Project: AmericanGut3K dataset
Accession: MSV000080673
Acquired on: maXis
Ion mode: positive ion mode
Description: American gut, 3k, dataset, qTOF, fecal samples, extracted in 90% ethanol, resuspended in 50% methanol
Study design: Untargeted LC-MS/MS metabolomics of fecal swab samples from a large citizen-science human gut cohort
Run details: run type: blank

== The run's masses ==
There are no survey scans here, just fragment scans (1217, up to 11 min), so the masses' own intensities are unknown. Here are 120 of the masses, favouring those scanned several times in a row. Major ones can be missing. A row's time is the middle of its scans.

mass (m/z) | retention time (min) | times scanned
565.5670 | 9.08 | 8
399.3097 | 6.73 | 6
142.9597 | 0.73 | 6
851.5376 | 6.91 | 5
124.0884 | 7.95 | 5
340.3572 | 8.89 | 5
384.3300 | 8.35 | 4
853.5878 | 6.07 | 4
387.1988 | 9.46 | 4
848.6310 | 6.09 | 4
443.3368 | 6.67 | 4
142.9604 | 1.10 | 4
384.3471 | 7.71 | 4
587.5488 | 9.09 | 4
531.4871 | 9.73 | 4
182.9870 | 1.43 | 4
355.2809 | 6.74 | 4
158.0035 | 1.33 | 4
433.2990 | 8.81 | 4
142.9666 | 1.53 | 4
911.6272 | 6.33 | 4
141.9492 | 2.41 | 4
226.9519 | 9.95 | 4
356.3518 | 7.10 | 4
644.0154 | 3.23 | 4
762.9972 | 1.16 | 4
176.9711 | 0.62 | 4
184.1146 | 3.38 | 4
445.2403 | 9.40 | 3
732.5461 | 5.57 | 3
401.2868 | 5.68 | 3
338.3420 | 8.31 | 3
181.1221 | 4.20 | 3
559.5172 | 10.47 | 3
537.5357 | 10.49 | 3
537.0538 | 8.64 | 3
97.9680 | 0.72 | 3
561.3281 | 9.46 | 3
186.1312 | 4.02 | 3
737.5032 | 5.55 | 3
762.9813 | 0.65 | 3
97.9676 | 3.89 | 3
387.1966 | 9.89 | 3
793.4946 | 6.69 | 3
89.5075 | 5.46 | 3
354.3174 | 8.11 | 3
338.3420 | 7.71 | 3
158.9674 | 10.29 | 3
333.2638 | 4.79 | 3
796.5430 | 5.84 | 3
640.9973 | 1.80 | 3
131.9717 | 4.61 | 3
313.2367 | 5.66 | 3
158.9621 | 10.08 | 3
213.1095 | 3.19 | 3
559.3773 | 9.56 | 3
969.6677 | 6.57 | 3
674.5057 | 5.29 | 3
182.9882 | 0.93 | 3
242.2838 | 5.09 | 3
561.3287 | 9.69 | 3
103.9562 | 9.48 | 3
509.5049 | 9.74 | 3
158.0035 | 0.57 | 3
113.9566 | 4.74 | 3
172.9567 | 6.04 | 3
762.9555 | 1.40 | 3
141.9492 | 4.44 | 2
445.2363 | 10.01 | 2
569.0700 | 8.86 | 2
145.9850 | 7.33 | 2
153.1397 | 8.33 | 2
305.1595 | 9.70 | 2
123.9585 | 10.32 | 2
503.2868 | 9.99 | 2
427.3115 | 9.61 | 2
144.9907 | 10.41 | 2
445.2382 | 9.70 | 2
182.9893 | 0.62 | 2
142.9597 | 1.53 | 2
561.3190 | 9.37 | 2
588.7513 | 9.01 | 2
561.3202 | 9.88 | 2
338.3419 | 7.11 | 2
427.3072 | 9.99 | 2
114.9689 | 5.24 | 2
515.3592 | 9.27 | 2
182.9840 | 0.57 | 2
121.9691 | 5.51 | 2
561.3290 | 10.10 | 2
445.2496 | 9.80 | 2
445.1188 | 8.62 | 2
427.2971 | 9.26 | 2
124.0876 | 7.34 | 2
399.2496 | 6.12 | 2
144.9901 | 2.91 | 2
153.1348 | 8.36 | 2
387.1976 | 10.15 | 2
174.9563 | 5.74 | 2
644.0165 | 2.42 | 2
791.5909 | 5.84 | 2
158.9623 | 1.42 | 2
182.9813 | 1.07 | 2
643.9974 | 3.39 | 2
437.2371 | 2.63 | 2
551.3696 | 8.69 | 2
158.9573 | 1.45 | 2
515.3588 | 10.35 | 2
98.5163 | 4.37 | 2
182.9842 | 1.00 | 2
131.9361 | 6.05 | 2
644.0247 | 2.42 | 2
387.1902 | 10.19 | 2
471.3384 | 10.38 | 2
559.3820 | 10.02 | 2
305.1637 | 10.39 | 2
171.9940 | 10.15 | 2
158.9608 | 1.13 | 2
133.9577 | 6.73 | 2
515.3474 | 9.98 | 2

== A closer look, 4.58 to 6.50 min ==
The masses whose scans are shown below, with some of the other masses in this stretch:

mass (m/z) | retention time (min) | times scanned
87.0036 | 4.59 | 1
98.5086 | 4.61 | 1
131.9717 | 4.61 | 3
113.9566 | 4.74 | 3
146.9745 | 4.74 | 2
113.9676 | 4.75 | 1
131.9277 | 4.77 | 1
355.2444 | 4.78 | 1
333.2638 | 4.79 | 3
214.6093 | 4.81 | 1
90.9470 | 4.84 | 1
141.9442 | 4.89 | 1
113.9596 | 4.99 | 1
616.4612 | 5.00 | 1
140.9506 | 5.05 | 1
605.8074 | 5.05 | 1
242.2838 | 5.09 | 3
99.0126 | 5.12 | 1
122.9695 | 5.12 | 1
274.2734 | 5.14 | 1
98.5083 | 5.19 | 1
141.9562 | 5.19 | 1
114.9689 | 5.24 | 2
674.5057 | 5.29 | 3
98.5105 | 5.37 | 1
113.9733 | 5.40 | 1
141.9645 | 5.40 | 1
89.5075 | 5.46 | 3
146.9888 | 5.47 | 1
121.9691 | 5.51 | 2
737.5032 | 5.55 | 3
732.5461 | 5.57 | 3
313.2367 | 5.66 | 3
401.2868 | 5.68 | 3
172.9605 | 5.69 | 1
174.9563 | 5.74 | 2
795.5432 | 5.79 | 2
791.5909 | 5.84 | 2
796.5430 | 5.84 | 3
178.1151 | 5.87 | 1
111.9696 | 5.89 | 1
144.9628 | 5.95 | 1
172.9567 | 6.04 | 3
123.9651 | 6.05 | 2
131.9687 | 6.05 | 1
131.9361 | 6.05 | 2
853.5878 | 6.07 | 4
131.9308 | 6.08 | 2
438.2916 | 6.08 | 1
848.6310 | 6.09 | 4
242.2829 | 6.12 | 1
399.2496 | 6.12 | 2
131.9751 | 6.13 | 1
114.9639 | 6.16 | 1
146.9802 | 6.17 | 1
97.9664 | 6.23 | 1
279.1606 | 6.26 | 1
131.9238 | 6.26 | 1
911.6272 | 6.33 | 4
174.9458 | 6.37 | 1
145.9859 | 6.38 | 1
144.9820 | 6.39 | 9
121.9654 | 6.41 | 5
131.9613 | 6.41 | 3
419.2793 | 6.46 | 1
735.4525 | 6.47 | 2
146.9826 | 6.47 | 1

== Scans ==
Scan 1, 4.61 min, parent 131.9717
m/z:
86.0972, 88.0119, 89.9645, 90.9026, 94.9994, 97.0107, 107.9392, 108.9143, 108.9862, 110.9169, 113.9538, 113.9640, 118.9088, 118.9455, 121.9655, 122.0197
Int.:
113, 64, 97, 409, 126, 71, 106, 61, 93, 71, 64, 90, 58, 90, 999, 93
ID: Reads as inorganic or metal-containing ion.

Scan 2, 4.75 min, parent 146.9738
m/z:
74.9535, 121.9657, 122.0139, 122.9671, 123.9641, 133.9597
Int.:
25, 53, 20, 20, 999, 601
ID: Reads as inorganic or metal-containing ion.

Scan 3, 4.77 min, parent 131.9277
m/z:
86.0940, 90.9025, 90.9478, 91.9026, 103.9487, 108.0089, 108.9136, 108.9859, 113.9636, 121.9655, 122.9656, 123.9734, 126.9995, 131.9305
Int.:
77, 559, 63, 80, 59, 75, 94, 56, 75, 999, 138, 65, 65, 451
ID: Reads as inorganic or metal-containing ion.

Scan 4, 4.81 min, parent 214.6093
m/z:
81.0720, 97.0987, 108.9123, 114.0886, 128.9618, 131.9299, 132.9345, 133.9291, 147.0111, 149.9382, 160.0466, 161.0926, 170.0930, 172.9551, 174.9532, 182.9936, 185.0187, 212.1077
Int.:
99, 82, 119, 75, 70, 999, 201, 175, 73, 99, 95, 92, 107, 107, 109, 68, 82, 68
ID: No confident match or formula.

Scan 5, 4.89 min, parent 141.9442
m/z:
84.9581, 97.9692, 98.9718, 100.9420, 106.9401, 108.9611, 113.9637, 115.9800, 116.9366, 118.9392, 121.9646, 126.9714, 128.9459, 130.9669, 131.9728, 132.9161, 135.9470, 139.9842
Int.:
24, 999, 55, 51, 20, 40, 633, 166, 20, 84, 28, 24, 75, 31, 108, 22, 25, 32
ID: Reads as inorganic or metal-containing ion.

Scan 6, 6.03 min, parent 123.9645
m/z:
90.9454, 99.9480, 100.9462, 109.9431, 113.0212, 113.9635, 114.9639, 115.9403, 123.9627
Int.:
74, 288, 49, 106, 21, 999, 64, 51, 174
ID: Reads as inorganic or metal-containing ion.

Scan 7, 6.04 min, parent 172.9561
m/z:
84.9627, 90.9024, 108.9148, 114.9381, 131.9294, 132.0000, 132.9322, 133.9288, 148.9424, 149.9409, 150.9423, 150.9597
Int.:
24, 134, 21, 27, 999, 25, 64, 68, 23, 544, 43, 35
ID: Reads as inorganic or metal-containing ion.

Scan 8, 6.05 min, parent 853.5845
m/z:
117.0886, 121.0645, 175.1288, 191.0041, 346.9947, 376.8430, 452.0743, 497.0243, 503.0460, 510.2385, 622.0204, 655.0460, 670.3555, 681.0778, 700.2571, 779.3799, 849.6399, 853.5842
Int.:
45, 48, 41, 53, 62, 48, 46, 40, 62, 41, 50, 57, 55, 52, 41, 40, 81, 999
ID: Tentative composition C42H86NaO15+. This ion alone may not settle the call.

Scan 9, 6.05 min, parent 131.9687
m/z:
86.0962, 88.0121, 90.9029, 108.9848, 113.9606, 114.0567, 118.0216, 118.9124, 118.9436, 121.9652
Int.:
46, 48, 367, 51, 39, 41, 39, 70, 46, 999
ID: Reads as inorganic or metal-containing ion.

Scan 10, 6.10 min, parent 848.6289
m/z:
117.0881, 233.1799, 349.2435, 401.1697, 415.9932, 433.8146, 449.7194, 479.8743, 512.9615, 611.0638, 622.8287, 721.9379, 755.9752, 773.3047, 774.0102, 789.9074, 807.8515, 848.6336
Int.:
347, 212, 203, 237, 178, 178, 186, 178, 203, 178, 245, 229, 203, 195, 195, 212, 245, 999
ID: Tentative composition C42H90NO15+. This scan alone may not settle the call. Much of the strong signal is not assigned to this ion.

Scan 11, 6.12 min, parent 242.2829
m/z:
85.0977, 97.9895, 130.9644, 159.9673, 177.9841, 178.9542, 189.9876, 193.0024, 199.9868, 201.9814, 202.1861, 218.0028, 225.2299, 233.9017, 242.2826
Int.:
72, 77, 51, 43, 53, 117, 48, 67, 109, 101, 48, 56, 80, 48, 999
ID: Tentative composition C16H36N+. This scan alone may not settle the call.

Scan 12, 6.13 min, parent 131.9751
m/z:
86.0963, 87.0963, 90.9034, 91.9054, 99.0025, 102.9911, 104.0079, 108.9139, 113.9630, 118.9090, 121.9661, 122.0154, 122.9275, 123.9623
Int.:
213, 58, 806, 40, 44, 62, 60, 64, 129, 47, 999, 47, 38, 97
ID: Reads as inorganic or metal-containing ion.

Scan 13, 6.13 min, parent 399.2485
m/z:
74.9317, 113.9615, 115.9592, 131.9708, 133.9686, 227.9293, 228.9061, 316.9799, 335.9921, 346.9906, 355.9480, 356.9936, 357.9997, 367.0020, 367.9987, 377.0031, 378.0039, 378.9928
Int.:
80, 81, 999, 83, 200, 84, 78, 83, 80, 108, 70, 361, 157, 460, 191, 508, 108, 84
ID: Tentative composition C18H40O7P+. This scan alone may not settle the call. Much of the strong signal is not assigned to this ion.

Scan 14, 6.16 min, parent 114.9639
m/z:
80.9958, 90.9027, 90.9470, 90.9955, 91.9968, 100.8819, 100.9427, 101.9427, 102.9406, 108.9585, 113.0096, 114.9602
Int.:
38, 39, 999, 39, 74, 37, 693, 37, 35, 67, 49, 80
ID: Reads as inorganic or metal-containing ion.

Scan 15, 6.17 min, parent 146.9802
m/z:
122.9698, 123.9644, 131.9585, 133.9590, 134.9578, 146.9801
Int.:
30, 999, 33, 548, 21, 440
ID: Reads as inorganic or metal-containing ion.

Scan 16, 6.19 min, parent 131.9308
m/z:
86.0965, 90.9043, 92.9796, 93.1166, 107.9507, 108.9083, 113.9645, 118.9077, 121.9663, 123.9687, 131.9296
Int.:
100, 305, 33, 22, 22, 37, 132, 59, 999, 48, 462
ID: Reads as inorganic or metal-containing ion.

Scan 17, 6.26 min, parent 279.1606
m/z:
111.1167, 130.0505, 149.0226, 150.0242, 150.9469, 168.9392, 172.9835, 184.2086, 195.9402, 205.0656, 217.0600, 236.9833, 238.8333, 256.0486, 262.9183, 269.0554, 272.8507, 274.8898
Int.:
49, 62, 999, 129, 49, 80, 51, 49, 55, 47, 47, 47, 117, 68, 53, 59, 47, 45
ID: Tentatively Dibutyl phthalate, CCCCOC(=O)c1ccccc1C(=O)OCCCC or a related isomer (C16H22O4, [M+H]+). This scan alone may not settle the call.
Fragment ions:
- 149.0226 = C8H5O3+
- 111.1167 = C8H15+

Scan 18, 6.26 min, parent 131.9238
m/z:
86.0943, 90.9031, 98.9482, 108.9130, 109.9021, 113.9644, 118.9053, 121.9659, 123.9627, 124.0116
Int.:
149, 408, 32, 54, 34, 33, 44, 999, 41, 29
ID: Reads as inorganic or metal-containing ion.

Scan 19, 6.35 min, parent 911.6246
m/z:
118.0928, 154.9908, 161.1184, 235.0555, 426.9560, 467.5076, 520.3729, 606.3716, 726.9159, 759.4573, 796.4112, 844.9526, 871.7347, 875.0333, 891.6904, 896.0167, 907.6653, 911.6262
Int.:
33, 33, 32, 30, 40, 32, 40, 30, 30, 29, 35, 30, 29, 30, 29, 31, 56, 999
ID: Tentative composition C45H92NaO16+. This ion alone may not settle the call.

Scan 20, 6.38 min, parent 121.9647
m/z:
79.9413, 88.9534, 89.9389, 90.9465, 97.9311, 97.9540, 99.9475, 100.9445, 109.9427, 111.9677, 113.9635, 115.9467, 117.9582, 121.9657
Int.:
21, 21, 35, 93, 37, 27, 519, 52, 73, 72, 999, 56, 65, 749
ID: Reads as inorganic or metal-containing ion.

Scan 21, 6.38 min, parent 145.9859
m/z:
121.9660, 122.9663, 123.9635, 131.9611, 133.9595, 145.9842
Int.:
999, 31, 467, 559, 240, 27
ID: Reads as inorganic or metal-containing ion.

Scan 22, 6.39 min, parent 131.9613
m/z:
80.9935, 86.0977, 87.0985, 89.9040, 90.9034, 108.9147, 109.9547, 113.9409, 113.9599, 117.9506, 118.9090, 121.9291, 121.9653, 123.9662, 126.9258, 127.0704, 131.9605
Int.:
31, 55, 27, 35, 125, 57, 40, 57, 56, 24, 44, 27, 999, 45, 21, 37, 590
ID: Reads as inorganic or metal-containing ion.

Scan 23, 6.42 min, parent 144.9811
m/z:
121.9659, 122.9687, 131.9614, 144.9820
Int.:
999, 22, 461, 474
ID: Reads as inorganic or metal-containing ion.

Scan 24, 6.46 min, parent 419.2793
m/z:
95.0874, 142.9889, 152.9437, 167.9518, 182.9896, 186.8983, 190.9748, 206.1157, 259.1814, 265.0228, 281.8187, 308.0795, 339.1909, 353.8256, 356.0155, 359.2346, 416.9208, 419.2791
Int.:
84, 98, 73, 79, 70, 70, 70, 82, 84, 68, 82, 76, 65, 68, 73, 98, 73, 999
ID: Tentative composition C25H39O5+. This scan alone may not settle the call.

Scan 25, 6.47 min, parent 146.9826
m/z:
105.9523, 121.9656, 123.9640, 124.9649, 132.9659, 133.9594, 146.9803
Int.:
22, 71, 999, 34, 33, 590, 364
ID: Reads as inorganic or metal-containing ion.

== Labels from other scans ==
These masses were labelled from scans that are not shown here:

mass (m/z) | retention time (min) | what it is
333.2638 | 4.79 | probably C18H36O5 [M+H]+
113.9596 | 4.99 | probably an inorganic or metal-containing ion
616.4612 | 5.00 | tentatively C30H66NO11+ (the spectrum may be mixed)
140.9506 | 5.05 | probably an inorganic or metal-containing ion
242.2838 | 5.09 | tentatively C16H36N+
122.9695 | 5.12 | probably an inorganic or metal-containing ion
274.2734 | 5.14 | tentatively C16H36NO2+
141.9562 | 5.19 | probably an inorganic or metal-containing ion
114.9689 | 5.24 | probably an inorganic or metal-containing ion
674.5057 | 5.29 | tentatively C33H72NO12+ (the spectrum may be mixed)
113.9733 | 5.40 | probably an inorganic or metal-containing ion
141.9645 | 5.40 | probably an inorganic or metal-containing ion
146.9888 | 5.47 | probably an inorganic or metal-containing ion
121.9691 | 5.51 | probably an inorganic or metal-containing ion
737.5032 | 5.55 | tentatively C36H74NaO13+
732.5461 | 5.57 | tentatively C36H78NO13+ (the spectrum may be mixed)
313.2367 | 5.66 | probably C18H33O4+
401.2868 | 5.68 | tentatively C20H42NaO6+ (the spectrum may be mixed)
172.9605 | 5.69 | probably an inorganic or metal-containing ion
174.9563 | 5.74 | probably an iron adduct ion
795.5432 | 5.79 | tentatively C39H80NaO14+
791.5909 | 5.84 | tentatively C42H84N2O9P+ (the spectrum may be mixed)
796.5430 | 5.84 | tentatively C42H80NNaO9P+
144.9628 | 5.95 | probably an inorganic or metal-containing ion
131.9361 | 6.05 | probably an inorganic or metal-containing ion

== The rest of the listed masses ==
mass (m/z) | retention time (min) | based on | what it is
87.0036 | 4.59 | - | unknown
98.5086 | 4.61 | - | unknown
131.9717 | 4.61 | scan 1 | probably an inorganic or metal-containing ion
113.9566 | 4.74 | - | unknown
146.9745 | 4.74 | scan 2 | probably an inorganic or metal-containing ion
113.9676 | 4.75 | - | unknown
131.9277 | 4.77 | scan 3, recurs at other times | probably an inorganic or metal-containing ion (perhaps background, or a peak's tail)
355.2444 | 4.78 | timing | probably [M+Na]+ of the molecule that gives 333.2638 (C18H36O5)
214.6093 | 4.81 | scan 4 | unknown
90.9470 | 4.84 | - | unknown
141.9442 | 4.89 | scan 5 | probably an inorganic or metal-containing ion
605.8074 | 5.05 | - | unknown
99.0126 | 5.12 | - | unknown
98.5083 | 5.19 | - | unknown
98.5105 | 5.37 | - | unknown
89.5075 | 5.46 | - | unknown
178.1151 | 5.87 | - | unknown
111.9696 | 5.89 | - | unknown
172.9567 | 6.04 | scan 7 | probably an inorganic or metal-containing ion
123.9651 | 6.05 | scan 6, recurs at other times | probably an inorganic or metal-containing ion (perhaps background, or a peak's tail)
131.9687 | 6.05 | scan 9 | probably an inorganic or metal-containing ion
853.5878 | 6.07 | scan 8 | tentatively C42H86NaO15+
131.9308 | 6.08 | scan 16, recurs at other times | probably an inorganic or metal-containing ion (perhaps background, or a peak's tail)
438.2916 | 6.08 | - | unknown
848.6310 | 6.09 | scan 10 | tentatively C42H90NO15+ (the spectrum may be mixed)
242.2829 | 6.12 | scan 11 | tentatively C16H36N+
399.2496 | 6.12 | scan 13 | tentatively C18H40O7P+ (the spectrum may be mixed)
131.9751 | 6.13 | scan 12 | probably an inorganic or metal-containing ion
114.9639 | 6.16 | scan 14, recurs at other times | probably an inorganic or metal-containing ion (perhaps background, or a peak's tail)
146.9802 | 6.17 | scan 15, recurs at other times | probably an inorganic or metal-containing ion (perhaps background, or a peak's tail)
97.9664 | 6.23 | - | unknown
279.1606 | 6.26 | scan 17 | tentatively Dibutyl phthalate or an isomer, C16H22O4 [M+H]+, usually a lab contaminant
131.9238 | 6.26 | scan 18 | probably an inorganic or metal-containing ion
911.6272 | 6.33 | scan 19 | tentatively C45H92NaO16+
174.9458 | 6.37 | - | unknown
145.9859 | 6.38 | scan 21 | probably an inorganic or metal-containing ion
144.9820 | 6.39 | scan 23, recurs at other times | probably an inorganic or metal-containing ion (perhaps background, or a peak's tail)
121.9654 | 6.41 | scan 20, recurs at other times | probably an inorganic or metal-containing ion (perhaps background, or a peak's tail)
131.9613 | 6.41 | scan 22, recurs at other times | probably an inorganic or metal-containing ion (perhaps background, or a peak's tail)
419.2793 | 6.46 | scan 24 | tentatively C25H39O5+
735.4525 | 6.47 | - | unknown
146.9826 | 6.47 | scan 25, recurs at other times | probably an inorganic or metal-containing ion (perhaps background, or a peak's tail)

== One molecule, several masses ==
- At 4.79 min, 2 masses probably come from one molecule, C18H36O5: 333.2638 [M+H]+ and 355.2444 [M+Na]+.